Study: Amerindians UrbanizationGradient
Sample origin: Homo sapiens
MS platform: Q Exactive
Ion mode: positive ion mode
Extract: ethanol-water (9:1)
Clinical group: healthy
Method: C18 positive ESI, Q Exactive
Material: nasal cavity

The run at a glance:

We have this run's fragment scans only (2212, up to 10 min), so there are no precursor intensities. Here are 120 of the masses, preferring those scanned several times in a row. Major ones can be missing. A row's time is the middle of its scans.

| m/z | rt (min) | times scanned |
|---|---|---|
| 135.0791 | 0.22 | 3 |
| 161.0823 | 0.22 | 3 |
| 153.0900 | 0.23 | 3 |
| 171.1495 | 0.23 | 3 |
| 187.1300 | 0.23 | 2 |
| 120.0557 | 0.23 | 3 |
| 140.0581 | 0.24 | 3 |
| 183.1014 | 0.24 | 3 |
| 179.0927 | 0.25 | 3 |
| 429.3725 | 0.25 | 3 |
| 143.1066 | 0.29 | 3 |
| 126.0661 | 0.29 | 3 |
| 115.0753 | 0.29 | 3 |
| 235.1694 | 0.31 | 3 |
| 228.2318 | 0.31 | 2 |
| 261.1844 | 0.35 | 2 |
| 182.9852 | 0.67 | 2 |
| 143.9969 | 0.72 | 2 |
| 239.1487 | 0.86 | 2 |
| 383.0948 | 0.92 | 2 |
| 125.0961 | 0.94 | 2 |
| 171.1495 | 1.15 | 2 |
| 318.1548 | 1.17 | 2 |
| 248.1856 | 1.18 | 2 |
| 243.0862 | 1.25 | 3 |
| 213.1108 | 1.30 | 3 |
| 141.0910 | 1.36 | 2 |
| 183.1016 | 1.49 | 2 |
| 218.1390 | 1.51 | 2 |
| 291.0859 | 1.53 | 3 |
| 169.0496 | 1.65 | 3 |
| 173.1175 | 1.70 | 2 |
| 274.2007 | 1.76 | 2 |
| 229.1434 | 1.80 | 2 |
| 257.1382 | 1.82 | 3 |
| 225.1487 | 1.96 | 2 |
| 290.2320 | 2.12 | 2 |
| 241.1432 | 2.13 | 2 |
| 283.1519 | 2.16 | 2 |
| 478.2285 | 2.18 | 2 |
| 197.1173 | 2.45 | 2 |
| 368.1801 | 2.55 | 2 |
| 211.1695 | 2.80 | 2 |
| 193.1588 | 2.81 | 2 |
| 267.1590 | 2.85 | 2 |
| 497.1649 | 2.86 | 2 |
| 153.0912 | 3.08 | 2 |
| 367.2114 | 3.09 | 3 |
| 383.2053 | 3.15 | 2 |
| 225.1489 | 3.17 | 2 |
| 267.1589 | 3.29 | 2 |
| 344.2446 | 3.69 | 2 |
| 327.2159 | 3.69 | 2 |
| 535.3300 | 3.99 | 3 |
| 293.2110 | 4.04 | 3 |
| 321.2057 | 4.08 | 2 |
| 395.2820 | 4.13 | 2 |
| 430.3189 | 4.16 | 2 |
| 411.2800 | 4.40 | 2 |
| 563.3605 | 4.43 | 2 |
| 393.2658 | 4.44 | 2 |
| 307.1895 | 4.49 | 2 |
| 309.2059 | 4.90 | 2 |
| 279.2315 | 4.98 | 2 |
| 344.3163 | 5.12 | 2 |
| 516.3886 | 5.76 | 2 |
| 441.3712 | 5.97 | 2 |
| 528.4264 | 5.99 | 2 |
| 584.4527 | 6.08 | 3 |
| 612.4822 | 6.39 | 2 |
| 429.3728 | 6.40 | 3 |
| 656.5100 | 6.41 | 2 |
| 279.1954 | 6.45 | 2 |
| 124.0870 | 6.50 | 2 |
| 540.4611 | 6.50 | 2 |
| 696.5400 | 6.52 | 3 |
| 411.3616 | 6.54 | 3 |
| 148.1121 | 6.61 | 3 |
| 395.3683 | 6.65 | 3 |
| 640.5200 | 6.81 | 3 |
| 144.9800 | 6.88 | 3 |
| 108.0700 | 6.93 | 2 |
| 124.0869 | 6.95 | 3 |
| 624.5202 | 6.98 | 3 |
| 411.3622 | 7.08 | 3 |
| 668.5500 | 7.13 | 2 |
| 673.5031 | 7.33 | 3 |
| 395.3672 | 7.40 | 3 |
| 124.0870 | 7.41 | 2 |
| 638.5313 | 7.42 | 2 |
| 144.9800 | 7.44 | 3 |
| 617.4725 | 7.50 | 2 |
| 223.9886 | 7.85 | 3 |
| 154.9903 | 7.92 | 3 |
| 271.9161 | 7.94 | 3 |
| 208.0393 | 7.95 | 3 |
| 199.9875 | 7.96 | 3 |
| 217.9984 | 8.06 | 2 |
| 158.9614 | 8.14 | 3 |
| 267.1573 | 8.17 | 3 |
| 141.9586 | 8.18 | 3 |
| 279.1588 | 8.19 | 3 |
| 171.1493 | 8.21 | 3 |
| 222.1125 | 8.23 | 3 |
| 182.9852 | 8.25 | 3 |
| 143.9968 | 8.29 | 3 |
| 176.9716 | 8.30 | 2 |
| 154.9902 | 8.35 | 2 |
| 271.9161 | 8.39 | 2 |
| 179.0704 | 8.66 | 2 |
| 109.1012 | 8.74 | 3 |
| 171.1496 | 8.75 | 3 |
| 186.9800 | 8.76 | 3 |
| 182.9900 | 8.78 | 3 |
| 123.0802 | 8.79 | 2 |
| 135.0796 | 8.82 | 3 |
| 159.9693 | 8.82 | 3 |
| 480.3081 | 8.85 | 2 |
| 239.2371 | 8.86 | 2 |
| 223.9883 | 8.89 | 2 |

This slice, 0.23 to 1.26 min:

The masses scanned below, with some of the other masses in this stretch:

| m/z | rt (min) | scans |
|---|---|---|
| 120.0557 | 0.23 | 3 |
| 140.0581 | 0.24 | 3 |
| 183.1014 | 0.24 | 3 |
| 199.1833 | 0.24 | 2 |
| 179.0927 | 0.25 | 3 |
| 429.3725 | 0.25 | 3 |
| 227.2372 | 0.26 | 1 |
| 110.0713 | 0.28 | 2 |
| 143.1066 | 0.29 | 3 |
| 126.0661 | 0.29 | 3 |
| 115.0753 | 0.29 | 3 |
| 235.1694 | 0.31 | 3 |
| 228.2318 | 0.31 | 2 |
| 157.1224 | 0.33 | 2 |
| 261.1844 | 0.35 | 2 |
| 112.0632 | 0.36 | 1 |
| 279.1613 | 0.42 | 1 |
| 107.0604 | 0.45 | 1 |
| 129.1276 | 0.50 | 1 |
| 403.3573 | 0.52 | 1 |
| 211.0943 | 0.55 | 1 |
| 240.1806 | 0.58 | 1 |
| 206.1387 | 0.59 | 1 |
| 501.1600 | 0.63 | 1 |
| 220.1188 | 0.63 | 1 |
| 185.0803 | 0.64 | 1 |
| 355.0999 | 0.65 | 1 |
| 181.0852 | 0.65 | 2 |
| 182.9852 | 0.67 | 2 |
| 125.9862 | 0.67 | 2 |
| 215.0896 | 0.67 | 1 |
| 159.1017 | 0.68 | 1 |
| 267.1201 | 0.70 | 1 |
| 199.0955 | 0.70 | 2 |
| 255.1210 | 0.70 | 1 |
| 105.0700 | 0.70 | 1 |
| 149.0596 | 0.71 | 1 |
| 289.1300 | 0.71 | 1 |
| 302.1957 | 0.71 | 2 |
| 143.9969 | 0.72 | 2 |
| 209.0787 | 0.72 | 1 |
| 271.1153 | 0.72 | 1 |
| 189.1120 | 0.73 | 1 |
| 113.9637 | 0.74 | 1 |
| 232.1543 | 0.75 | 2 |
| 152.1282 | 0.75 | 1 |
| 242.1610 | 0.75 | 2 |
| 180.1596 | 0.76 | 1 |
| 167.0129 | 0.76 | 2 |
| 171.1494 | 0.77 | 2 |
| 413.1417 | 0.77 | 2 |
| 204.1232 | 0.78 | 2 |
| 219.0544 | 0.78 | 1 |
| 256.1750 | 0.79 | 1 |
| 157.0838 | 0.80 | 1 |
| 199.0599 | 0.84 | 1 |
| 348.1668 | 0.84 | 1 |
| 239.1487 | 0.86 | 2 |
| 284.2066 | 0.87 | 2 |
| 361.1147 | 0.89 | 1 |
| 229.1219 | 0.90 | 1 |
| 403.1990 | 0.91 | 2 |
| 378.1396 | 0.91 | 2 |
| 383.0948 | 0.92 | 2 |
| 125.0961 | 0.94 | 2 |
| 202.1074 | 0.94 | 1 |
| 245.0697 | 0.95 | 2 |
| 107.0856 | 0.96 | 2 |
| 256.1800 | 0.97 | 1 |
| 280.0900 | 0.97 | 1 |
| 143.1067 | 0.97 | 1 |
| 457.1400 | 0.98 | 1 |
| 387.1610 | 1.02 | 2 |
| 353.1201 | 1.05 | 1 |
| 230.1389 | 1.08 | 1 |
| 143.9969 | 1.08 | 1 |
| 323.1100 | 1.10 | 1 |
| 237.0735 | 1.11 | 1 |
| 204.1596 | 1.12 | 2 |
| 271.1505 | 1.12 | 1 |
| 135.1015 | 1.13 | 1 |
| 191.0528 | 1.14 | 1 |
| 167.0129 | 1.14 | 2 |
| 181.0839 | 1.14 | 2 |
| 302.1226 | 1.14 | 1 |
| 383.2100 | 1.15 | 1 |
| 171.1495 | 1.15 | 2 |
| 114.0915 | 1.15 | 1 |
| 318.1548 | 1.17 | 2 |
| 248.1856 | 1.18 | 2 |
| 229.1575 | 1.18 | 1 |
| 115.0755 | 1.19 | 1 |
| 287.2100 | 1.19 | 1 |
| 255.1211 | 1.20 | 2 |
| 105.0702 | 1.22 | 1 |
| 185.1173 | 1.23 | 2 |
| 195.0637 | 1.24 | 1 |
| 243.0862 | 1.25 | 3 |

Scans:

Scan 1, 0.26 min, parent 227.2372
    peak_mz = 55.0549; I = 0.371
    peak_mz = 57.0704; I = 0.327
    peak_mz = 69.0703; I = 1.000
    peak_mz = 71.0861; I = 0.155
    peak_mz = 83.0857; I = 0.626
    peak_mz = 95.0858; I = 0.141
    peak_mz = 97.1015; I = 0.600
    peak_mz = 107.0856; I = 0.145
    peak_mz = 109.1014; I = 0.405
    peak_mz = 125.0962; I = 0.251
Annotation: C15H31O+; most likely C15H30O as [M+H]+. No structure assigned.
Peaks: 55.0549 = C4H7+ loss of C11H24O; 57.0704 = C4H9+ loss of C11H22O; 69.0703 = C5H9+ loss of C10H22O; 71.0861 = C5H11+ loss of C10H20O; 83.0857 = C6H11+ loss of C9H20O; 95.0858 = C7H11+; 97.1015 = C7H13+ loss of C8H18O; 109.1014 = C8H13+

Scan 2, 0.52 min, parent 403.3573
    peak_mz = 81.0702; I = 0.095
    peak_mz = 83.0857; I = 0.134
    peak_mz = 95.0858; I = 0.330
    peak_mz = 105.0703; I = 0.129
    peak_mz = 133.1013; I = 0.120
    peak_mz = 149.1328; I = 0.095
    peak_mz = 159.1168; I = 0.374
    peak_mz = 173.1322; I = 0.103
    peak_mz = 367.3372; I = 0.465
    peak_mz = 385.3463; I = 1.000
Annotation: C27H47O2+; most likely C27H46O2 as [M+H]+. No structure assigned. Likely class: Steroids and steroid derivatives.
Possible structures for C27H46O2 [M+H]+ (probability): CC(C)CCCC(C)C1CCC2C3CC4OC45CC(O)CCC5(C)C3CCC12C: 0.23; 4beta-hydroxy-cholesterol (LMST01010014), CC(C)CCCC(C)C1CCC2C3CC=C4C(O)C(O)CCC4(C)C3CCC12C: 0.12; 5Alpha-Cholestan-3Beta-Ol-6-One, CC(C)CCCC(C)C1CCC2C3CC(=O)C4CC(O)CCC4(C)C3CCC12C: 0.07; CC(C)CCCC(C)C1CC(O)C2C3=C(CCC12C)C1(C)CCC(O)CC1CC3: 0.05; CC(C)CCCC(C)C1CCC2C3CC(=O)C4CCC(O)CC4(C)C3CCC12C: 0.03; something else: 0.50
Peaks: 81.0702 = C6H9+; 83.0857 = C6H11+; 95.0858 = C7H11+; 105.0703 = C8H9+; 149.1328 = C11H17+; 159.1168 = C12H15+; 173.1322 = C13H17+; 367.3372 = C27H43+ loss of 2 H2O; 385.3463 = C27H45O+ loss of H2O

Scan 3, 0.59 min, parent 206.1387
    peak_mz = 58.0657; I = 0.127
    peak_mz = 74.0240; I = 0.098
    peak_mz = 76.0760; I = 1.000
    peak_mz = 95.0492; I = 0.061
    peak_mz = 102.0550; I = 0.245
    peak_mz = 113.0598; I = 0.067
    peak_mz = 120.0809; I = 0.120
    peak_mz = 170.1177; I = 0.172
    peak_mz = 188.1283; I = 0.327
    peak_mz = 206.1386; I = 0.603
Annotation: Level 2: Dexpanthenol | C9H19NO4 | [M+H]+ | CC(C)(CO)C(O)C(=O)NCCCO A positional isomer or stereoisomer could give the same spectrum. Belongs to Fatty Acyls.
Peaks: 58.0657 = C3H8N+ loss of C6H12O4; 74.0240 = C2H4NO2+ loss of C7H16O2; 76.0760 = C3H10NO+ loss of C6H10O3; 95.0492 = C6H7O+; 102.0550 = C4H8NO2+ (*C(=O)NCCCO); 113.0598 = C6H9O2+; 170.1177 = C9H16NO2+ loss of 2 H2O; 188.1283 = C9H18NO3+ loss of H2O; 206.1386 = C9H20NO4+ precursor

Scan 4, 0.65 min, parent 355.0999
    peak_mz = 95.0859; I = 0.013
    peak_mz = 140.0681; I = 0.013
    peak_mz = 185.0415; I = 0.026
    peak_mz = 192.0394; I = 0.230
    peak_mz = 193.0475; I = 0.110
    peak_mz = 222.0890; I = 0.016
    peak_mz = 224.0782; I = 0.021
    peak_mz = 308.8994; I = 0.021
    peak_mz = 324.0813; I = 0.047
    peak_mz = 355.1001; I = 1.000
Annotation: [M+Na]+ of C14H20O9; a weak lead is Leonuriside A, COc1cc(O)cc(OC)c1OC1OC(CO)C(O)C(O)C1O or something close to it. Likely class: Organooxygen compounds.
Possible structures for C14H20O9 [M+Na]+ (probability): Leonuriside A, COc1cc(O)cc(OC)c1OC1OC(CO)C(O)C(O)C1O: 0.32; Koaburaside, COc1cc(OC2OC(CO)C(O)C(O)C2O)cc(OC)c1O: 0.16; something else: 0.52
Peaks: 95.0859 = C7H11+; 185.0415 = C6H10NaO5+ loss of C8H10O4; 192.0394 = C8H9NaO4+•; 193.0475 = C8H10NaO4+ loss of C6H10O5; 324.0813 = C13H17NaO8+•; 355.1001 = C14H20NaO9+ precursor

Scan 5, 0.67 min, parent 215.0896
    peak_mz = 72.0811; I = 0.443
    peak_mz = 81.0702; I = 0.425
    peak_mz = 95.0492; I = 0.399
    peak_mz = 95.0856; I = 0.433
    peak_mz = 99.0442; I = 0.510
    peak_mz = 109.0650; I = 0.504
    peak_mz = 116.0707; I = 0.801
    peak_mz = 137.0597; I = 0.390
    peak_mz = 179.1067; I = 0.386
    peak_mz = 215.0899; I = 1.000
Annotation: By mass alone: 95.0856 C7H11+, 72.0811 C4H10N+.

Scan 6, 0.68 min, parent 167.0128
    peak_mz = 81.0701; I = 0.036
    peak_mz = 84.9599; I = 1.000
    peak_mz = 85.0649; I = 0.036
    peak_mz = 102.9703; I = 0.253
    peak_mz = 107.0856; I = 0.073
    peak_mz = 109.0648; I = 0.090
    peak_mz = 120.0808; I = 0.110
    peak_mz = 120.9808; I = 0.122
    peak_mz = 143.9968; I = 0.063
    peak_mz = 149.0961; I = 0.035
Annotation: Reads as inorganic or metal-containing ion.

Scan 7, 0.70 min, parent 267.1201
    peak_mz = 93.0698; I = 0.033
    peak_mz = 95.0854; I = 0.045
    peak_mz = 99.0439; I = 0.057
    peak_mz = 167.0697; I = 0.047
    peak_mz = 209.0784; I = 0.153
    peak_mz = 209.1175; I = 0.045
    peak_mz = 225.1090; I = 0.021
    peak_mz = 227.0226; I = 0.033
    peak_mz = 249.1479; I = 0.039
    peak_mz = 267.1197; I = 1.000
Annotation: Tentative composition C12H20NaO5+.
Peaks: 93.0698 = C7H9+ loss of C5H11NaO5; 95.0854 = C7H11+ loss of C5H9NaO5; 99.0439 = C5H7O2+ loss of C7H13NaO3; 167.0697 = C9H11O3+; 209.0784 = C9H14NaO4+ loss of C3H6O; 209.1175 = C12H17O3+; 225.1090 = C10H18NaO4+ loss of C2H2O; 267.1197 = C12H20NaO5+ precursor

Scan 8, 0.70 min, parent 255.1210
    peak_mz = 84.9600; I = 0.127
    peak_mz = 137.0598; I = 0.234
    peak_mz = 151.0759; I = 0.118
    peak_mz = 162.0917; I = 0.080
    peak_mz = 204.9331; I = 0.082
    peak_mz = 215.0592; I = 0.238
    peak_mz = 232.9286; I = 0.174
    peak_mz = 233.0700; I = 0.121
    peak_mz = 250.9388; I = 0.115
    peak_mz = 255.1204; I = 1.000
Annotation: C11H20NaO5+; most likely C11H20O5 as [M+Na]+. No structure assigned.

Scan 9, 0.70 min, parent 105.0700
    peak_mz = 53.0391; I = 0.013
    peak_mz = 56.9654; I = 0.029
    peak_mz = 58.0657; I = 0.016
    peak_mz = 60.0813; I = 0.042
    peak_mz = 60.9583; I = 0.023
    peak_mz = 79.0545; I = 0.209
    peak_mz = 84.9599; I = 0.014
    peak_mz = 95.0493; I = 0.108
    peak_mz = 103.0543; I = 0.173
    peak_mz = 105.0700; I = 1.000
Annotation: The ion is C8H9+.

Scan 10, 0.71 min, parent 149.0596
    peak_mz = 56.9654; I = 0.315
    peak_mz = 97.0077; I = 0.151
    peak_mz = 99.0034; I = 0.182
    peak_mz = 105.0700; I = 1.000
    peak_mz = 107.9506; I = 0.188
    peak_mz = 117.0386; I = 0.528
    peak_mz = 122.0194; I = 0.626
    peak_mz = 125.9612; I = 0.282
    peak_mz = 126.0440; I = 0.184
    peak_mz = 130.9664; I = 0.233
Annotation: Tentative composition C9H9O2+. Some main peaks are unassigned, so the spectrum may be mixed.

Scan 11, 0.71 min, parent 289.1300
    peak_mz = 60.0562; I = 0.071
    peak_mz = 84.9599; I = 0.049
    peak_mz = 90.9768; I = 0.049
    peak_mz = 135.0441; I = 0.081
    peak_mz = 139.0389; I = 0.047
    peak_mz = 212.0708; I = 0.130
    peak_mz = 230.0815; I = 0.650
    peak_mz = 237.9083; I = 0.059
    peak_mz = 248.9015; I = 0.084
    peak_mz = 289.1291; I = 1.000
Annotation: Tentative composition C14H17N4O3+.
Peaks: 135.0441 = C8H7O2+ loss of C6H10N4O; 139.0389 = C7H7O3+ loss of C7H10N4; 212.0708 = C13H10NO2+ loss of CH7N3O; 230.0815 = C13H12NO3+ loss of CH5N3; 289.1291 = C14H17N4O3+ precursor

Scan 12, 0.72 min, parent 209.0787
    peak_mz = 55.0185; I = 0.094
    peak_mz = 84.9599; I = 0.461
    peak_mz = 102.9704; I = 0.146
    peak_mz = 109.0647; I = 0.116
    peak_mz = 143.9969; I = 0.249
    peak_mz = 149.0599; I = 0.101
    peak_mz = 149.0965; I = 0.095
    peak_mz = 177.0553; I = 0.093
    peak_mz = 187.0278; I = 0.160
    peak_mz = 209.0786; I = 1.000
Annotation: The ion is C9H14NaO4+. This ion alone may not settle the call.

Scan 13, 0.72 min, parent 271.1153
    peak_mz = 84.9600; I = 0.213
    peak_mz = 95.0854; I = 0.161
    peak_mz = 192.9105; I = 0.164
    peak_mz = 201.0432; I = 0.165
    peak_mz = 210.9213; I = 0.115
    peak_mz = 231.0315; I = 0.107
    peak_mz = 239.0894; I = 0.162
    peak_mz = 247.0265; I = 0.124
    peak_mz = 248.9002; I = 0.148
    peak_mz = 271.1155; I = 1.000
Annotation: The ion is C11H20NaO6+. A better scan would help confirm this.

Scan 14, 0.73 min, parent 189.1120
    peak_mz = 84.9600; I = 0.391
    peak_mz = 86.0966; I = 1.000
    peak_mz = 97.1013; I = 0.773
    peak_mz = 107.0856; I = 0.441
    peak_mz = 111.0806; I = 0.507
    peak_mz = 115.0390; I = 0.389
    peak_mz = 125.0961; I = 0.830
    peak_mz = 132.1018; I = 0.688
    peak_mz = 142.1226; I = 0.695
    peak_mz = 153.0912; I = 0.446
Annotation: Neutral losses: 2 H2O to 153.0912. By mass alone: 115.0390 C5H7O3+, 97.1013 C7H13+, 86.0966 C5H12N+.

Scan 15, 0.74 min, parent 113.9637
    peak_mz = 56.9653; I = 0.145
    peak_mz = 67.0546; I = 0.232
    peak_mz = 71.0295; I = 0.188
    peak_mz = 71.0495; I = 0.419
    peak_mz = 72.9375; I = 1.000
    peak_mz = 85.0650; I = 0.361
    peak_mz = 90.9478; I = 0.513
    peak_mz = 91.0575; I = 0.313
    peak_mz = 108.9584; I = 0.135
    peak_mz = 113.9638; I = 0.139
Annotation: Not annotated.

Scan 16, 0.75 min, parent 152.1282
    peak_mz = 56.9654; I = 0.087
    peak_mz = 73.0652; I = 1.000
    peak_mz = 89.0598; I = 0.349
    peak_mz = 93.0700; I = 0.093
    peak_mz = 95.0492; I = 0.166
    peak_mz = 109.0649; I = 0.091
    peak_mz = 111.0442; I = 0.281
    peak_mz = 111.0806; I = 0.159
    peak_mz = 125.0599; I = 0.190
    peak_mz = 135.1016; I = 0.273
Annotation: [M+NH4]+ of C6H14O3; best candidate, uncertain: 2-(2-Ethoxyethoxy)ethanol, CCOCCOCCO. Likely class: Organooxygen compounds.
Possible structures for C6H14O3 [M+NH4]+ (probability): 2-(2-Ethoxyethoxy)ethanol, CCOCCOCCO: 0.64; something else: 0.36
Peaks: 73.0652 = C4H9O+; 89.0598 = C4H9O2+; 135.1016 = C6H15O3+ loss of NH3

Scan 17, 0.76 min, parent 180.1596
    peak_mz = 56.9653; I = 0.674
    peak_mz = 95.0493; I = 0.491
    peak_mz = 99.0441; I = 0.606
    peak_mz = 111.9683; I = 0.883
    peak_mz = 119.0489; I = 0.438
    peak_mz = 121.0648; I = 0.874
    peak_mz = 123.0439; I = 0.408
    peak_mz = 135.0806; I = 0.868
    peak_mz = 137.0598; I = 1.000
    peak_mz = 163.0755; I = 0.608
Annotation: Tentative composition C8H22NO3+. This ion alone may not settle the call. Some main peaks are unassigned, so the spectrum may be mixed.

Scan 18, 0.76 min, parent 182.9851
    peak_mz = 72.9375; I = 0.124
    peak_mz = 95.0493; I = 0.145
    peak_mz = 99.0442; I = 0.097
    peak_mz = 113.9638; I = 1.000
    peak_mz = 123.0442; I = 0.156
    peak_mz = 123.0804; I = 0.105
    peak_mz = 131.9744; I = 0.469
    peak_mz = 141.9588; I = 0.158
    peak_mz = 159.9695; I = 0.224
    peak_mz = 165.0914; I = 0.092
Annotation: Likely iron adduct ion: FeC5H7N2O2+. A better scan would help confirm this.

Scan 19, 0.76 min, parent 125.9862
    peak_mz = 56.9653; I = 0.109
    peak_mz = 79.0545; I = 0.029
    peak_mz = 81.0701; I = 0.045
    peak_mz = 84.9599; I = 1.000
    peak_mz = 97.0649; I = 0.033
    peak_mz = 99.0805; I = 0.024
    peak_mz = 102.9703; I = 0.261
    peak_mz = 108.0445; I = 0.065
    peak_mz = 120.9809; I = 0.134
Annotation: Likely calcium adduct ion: CaC3H4NO2+.

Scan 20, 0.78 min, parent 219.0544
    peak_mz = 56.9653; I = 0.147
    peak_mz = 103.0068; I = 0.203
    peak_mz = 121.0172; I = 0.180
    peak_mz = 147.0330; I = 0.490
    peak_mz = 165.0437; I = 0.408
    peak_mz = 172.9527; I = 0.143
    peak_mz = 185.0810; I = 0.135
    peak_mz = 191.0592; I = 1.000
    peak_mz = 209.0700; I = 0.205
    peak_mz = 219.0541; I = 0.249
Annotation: Likely calcium adduct ion: CaC8H14NO2Na+.

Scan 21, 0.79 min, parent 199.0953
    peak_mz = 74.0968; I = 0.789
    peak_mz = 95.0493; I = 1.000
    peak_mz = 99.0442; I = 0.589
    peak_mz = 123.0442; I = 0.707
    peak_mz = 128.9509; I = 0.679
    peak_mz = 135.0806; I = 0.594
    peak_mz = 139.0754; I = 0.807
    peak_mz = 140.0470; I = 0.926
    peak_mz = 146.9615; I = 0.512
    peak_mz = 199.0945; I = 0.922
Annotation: Neutral losses: C2H4O2 to 139.0754, CH2O2 + H2O to 135.0806.

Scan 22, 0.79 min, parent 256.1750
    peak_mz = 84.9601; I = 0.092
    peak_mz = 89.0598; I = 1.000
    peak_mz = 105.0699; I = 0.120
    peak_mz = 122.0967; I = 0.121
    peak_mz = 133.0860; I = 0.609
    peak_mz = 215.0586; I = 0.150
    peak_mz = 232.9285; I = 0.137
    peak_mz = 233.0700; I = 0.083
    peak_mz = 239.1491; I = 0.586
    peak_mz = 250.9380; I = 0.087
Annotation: Likely pentaethylene glycol, OCCOCCOCCOCCOCCO (C10H22O6, [M+NH4]+). Likely class: Organooxygen compounds.
Possible structures for C10H22O6 [M+NH4]+ (probability): pentaethylene glycol, OCCOCCOCCOCCOCCO: 0.80; something else: 0.20
Peaks: 89.0598 = C4H9O2+ (*CCOCCO); 105.0699 = C8H9+; 239.1491 = C10H23O6+ loss of NH3

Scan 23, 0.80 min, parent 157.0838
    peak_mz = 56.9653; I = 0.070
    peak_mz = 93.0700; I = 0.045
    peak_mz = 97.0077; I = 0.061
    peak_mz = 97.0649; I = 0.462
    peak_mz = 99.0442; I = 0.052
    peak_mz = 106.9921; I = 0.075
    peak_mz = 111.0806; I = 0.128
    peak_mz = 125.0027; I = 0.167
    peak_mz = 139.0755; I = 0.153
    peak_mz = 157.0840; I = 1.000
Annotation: Comes out with scan 16, and together they fit one molecule, C6H14O3, as [M+NH4]+ there and [M+Na]+ here. The ion is then C6H14NaO3+.

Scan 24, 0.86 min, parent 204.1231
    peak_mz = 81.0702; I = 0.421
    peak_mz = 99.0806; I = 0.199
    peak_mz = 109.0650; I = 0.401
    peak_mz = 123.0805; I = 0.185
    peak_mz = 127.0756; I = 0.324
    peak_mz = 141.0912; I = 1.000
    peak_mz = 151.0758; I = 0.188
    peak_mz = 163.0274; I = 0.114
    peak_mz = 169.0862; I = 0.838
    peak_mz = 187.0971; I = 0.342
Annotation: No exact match. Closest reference: gamma-Octanolactone, CCCCC1CCC(=O)O1 ([M+NH4]+ 160.1332), shifted by +43.9898 (+CO2). That gives C9H14O4 ([M+NH4]+). The link is tentative.
Peaks: 81.0702 = C6H9+ loss of C3H9NO4; 127.0756 = C7H11O2+ loss of C2H7NO2; 141.0912 = C8H13O2+ loss of CH5NO2; 151.0758 = C9H11O2+ loss of 2 H2O + NH3; 169.0862 = C9H13O3+ loss of H2O + NH3; 187.0971 = C9H15O4+ loss of NH3

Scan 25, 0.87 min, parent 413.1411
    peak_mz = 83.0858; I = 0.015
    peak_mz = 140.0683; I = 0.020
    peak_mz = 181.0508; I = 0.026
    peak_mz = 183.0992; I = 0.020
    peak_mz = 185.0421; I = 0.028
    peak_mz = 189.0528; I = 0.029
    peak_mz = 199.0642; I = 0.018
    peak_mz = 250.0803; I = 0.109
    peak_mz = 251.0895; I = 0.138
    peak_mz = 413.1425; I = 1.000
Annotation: C17H26NaO10+; most likely C17H26O10 as [M+Na]+. No structure assigned.
Possible structures for C17H26O10 [M+Na]+ (probability): COc1cc(CC(O)CO)cc(OC)c1OC1OC(CO)C(O)C(O)C1O: 0.48; something else: 0.52
Peaks: 83.0858 = C6H11+; 181.0508 = C9H9O4+; 183.0992 = C8H16NaO3+; 185.0421 = C6H10NaO5+; 189.0528 = C9H10NaO3+; 250.0803 = C11H15NaO5+•; 251.0895 = C11H16NaO5+ loss of C6H10O5; 413.1425 = C17H26NaO10+ precursor

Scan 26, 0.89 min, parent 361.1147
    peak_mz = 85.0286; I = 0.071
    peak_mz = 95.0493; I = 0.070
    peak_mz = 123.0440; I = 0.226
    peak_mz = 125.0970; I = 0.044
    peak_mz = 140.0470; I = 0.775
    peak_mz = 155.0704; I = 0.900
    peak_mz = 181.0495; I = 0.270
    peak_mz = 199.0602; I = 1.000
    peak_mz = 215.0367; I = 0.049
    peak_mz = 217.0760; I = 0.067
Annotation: C15H21O10+; most likely C15H20O10 as [M+H]+. No structure assigned. Likely class: Tannins.
Possible structures for C15H20O10 [M+H]+ (probability): Benzoic acid + 1O, 2MeO, O-Hex, COc1cc(C(=O)OC2OC(CO)C(O)C(O)C2O)cc(OC)c1O: 0.29; Glucosyringic acid, COc1cc(C(=O)O)cc(OC)c1OC1OC(CO)C(O)C(O)C1O: 0.13; something else: 0.58
Peaks: 85.0286 = C4H5O2+; 95.0493 = C6H7O+; 123.0440 = C7H7O2+; 140.0470 = C7H8O3+•; 155.0704 = C8H11O3+; 181.0495 = C9H9O4+ loss of C6H12O6; 199.0602 = C9H11O5+ loss of C6H10O5

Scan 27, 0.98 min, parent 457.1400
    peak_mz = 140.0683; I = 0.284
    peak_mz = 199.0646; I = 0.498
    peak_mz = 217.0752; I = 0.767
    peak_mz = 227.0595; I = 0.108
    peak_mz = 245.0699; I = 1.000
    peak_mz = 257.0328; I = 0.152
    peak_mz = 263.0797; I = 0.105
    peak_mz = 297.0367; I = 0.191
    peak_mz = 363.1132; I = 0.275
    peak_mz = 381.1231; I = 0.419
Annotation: Candidate ion formulas, none certain: C21H26N2NaO6S+, score 0.11.

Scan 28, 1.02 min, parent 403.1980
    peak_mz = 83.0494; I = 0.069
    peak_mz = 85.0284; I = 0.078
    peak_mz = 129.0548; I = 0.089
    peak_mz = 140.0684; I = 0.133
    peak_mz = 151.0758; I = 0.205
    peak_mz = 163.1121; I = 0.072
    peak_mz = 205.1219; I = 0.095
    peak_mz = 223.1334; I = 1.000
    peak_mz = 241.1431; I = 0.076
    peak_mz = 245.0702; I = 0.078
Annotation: C19H31O9+; most likely C19H30O9 as [M+H]+. No structure assigned.
Peaks: 83.0494 = C5H7O+; 85.0284 = C4H5O2+; 129.0548 = C6H9O3+; 151.0758 = C9H11O2+; 163.1121 = C11H15O+; 205.1219 = C13H17O2+ loss of C6H14O7; 223.1334 = C13H19O3+ loss of C6H12O6; 241.1431 = C13H21O4+ loss of C6H10O5

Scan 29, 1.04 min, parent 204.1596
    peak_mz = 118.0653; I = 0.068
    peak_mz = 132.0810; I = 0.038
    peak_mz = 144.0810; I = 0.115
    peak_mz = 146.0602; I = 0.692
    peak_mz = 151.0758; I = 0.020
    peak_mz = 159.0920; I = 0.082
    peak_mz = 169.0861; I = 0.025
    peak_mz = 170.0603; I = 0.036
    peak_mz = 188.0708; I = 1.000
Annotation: Tentative composition C10H22NO3+. A better scan would help confirm this. Some main peaks are unassigned, so the spectrum may be mixed.

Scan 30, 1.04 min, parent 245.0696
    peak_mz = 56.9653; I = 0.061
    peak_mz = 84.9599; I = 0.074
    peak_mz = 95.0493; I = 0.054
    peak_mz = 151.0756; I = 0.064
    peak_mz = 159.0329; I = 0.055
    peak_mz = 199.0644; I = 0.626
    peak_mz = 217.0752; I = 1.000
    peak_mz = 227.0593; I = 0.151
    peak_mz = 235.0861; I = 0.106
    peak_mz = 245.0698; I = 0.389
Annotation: Reads as metal adduct ion.

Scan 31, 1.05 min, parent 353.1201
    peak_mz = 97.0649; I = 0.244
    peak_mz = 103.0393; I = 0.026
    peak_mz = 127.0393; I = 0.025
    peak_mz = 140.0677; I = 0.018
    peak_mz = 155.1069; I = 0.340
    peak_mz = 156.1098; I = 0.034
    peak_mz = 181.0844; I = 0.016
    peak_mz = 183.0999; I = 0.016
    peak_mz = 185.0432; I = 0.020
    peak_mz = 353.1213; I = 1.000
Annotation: Tentative composition C15H22NaO8+. This ion alone may not settle the call.
Peaks: 97.0649 = C6H9O+; 103.0393 = C4H7O3+; 127.0393 = C6H7O3+; 155.1069 = C9H15O2+ loss of C6H7NaO6; 181.0844 = C8H14NaO3+ loss of C7H8O5; 183.0999 = C8H16NaO3+ loss of C7H6O5; 185.0432 = C6H10NaO5+ loss of C9H12O3; 353.1213 = C15H22NaO8+ precursor

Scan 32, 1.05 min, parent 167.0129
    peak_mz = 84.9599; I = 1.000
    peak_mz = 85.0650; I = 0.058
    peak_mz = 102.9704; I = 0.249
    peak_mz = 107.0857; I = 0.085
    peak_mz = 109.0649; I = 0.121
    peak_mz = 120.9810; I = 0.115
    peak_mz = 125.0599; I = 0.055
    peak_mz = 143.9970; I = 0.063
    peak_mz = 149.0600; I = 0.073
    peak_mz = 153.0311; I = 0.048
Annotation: Likely calcium adduct ion: CaC5H7N2O2+.

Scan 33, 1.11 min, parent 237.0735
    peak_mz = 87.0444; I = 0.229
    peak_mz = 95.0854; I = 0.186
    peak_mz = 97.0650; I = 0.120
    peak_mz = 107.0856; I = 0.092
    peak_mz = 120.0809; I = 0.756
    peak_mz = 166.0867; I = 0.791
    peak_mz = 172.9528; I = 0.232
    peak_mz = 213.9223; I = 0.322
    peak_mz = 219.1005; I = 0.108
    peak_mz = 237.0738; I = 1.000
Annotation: By mass alone: 107.0856 C8H11+, 97.0650 C6H9O+, 95.0854 C7H11+, 87.0444 C4H7O2+.

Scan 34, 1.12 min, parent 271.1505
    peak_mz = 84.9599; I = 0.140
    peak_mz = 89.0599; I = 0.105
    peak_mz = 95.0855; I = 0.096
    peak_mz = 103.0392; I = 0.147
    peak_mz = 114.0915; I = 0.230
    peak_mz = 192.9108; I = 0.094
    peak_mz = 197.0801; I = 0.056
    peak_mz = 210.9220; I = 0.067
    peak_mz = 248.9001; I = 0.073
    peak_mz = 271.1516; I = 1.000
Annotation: Tentative composition C12H24NaO5+. A better scan would help confirm this.

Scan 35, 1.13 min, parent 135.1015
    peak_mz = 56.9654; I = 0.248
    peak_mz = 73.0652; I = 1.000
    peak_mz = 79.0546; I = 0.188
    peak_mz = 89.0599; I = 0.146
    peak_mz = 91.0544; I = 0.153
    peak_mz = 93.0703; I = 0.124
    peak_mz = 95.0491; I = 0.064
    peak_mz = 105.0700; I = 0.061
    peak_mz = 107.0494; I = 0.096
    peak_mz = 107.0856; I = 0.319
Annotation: [M+H]+ of C6H14O3; best candidate, uncertain: 2-(2-Ethoxyethoxy)ethanol, CCOCCOCCO. Likely class: Organooxygen compounds.
Possible structures for C6H14O3 [M+H]+ (probability): 2-(2-Ethoxyethoxy)ethanol, CCOCCOCCO: 0.53; 2-(1-ethoxyethoxy)ethanol, CCOC(C)OCCO: 0.04; something else: 0.43
Peaks: 73.0652 = C4H9O+ loss of C2H6O2; 89.0599 = C4H9O2+ loss of C2H6O

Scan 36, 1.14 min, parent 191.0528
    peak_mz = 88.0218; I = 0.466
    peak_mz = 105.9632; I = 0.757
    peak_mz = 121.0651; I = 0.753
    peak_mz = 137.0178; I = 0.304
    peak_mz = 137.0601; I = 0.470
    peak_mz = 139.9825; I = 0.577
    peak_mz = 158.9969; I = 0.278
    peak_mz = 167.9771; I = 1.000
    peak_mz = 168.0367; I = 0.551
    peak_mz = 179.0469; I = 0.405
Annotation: Not annotated.

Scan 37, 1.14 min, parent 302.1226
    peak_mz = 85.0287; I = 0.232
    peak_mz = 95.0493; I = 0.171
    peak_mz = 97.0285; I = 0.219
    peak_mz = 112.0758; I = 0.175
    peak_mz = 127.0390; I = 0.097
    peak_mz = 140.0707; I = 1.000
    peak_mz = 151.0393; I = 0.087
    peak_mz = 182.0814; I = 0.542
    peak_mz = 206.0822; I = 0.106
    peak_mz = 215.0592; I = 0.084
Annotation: C13H20NO7+; most likely C13H19NO7 as [M+H]+. No structure assigned.
Possible structures for C13H19NO7 [M+H]+ (probability): CCC1=C(C)C(=O)N(C2OC(CO)C(O)C(O)C2O)C1=O: 0.39; something else: 0.61
Peaks: 85.0287 = C4H5O2+; 95.0493 = C6H7O+; 97.0285 = C5H5O2+; 112.0758 = C6H10NO+ loss of C7H10O6; 127.0390 = C6H7O3+ loss of C7H13NO4; 140.0707 = C7H10NO2+ loss of C6H10O5; 151.0393 = C8H7O3+ loss of C5H13NO4; 182.0814 = C9H12NO3+ loss of C4H8O4; 206.0822 = C11H12NO3+

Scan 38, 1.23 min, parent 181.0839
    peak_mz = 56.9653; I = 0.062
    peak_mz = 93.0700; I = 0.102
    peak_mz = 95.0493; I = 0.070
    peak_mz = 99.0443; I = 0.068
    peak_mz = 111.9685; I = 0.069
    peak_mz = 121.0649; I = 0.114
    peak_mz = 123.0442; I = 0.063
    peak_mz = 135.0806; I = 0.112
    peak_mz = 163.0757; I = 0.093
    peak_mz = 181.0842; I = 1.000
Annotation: Tentative composition C8H14NaO3+. This spectrum alone may not be enough to confirm it.

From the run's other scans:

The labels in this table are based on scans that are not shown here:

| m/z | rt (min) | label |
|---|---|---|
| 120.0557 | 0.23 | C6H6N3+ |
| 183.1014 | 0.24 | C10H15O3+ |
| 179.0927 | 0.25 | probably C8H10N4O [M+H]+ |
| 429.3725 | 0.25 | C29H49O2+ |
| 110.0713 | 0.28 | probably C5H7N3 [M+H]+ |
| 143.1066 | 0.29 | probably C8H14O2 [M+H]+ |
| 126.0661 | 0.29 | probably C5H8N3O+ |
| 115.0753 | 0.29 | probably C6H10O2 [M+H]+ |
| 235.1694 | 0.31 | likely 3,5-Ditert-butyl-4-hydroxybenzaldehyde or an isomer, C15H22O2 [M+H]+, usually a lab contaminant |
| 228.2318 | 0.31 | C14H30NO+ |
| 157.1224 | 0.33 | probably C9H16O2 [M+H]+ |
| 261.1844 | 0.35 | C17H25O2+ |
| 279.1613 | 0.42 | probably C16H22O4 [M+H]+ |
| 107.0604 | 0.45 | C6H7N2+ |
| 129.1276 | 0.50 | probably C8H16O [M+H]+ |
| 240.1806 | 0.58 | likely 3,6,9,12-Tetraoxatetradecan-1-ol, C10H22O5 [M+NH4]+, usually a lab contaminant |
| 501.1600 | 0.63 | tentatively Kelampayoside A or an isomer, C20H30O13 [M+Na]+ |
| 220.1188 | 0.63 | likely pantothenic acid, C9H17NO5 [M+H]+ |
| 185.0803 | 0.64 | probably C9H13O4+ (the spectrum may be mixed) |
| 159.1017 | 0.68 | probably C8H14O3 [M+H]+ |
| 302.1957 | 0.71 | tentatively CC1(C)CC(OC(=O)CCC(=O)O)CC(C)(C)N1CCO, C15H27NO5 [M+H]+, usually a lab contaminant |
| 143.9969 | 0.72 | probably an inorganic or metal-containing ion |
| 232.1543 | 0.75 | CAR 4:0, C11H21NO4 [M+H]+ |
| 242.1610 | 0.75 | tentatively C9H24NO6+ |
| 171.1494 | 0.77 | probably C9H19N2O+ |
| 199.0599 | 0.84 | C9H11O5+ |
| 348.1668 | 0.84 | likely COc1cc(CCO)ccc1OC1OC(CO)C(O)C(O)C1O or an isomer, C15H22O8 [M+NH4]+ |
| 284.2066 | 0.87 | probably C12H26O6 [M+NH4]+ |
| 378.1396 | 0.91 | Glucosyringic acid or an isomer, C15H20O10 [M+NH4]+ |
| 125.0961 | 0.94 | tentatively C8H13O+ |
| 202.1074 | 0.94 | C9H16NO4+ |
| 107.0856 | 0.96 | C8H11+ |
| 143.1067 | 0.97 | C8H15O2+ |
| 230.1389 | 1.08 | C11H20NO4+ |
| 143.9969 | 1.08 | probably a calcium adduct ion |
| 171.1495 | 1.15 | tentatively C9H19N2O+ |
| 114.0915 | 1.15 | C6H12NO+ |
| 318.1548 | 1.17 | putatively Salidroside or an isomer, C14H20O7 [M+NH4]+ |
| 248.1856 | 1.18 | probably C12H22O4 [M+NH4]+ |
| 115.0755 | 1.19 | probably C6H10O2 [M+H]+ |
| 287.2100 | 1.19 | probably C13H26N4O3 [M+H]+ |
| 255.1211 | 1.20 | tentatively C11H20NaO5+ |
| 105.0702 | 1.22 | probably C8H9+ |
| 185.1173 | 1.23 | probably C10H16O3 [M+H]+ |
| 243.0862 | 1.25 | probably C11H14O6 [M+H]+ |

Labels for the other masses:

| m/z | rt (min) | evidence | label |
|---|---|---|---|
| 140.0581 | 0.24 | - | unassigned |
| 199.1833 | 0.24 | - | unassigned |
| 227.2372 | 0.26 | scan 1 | probably C15H30O [M+H]+ |
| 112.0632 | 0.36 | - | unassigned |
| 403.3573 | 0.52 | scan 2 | probably C27H46O2 [M+H]+ |
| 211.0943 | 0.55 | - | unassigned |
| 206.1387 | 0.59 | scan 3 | putatively Dexpanthenol, C9H19NO4 [M+H]+ |
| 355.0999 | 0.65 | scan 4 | tentatively Leonuriside A or an isomer, C14H20O9 [M+Na]+ |
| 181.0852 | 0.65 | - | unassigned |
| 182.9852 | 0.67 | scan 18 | probably an iron adduct ion |
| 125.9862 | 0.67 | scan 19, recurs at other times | probably a calcium adduct ion (perhaps background, or a peak's tail) |
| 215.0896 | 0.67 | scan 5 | unassigned |
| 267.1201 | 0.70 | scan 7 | tentatively C12H20NaO5+ |
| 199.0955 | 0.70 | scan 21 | unassigned |
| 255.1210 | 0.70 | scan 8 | probably C11H20O5 [M+Na]+ |
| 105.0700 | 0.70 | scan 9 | probably C8H9+ |
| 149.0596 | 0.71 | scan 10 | tentatively C9H9O2+ (the spectrum may be mixed) |
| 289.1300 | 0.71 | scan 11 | tentatively C14H17N4O3+ |
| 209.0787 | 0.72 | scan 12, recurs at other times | probably C9H14NaO4+ (perhaps background, or a peak's tail) |
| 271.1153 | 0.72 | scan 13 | probably C11H20NaO6+ |
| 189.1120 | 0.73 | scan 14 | unassigned |
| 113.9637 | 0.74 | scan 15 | unassigned |
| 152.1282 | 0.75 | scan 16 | tentatively 2-(2-Ethoxyethoxy)ethanol, C6H14O3 [M+NH4]+, usually a lab contaminant |
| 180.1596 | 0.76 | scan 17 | tentatively C8H22NO3+ (the spectrum may be mixed) |
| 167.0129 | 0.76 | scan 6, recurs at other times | probably an inorganic or metal-containing ion (perhaps background, or a peak's tail) |
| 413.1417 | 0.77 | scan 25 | probably C17H26O10 [M+Na]+ |
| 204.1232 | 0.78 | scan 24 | probably C9H14O4 [M+NH4]+ |
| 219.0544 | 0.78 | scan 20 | probably a calcium adduct ion |
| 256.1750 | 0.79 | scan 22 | likely pentaethylene glycol, C10H22O6 [M+NH4]+, usually a lab contaminant |
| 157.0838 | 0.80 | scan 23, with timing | probably [M+Na]+ of the molecule that gives 152.1282 (tentatively 2-(2-Ethoxyethoxy)ethanol), usually a lab contaminant |
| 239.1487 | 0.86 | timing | probably [M+H]+ of the molecule that gives 256.1750 (likely pentaethylene glycol), usually a lab contaminant |
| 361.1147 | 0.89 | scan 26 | probably C15H20O10 [M+H]+ |
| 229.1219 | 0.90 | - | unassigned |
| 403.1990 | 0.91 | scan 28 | probably C19H30O9 [M+H]+ |
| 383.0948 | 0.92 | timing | probably [M+Na]+ of the molecule that gives 378.1396 (Glucosyringic acid or an isomer) |
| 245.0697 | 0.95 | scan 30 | probably a metal adduct ion |
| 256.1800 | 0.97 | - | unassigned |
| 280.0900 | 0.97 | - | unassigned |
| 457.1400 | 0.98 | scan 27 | unassigned |
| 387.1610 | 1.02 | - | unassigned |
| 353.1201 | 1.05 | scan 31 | tentatively C15H22NaO8+ |
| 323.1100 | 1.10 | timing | probably [M+Na]+ of the molecule that gives 318.1548 (putatively Salidroside or an isomer) |
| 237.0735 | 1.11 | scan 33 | unassigned |
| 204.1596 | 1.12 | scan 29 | tentatively C10H22NO3+ (the spectrum may be mixed) |
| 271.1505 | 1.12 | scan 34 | tentatively C12H24NaO5+ |
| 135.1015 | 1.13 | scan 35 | tentatively 2-(2-Ethoxyethoxy)ethanol, C6H14O3 [M+H]+, usually a lab contaminant |
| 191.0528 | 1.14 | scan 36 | unassigned |
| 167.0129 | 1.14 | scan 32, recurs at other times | probably a calcium adduct ion (perhaps background, or a peak's tail) |
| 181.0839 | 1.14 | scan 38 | tentatively C8H14NaO3+ |
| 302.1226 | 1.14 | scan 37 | probably C13H19NO7 [M+H]+ |
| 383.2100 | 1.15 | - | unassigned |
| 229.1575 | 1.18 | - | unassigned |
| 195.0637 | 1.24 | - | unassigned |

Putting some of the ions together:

- At 0.75 min, 2 masses probably come from one molecule, tentatively 2-(2-Ethoxyethoxy)ethanol (C6H14O3), usually a lab contaminant: 152.1282 [M+NH4]+ and 157.0838 [M+Na]+.
- At 0.79 min, 2 masses probably come from one molecule, likely pentaethylene glycol (C10H22O6), usually a lab contaminant: 256.1750 [M+NH4]+ and 239.1487 [M+H]+.
- At 0.91 min, 2 masses probably come from one molecule, Glucosyringic acid or an isomer (C15H20O10): 378.1396 [M+NH4]+ and 383.0948 [M+Na]+.
- At 1.17 min, 2 masses probably come from one molecule, putatively Salidroside or an isomer (C14H20O7): 318.1548 [M+NH4]+ and 323.1100 [M+Na]+.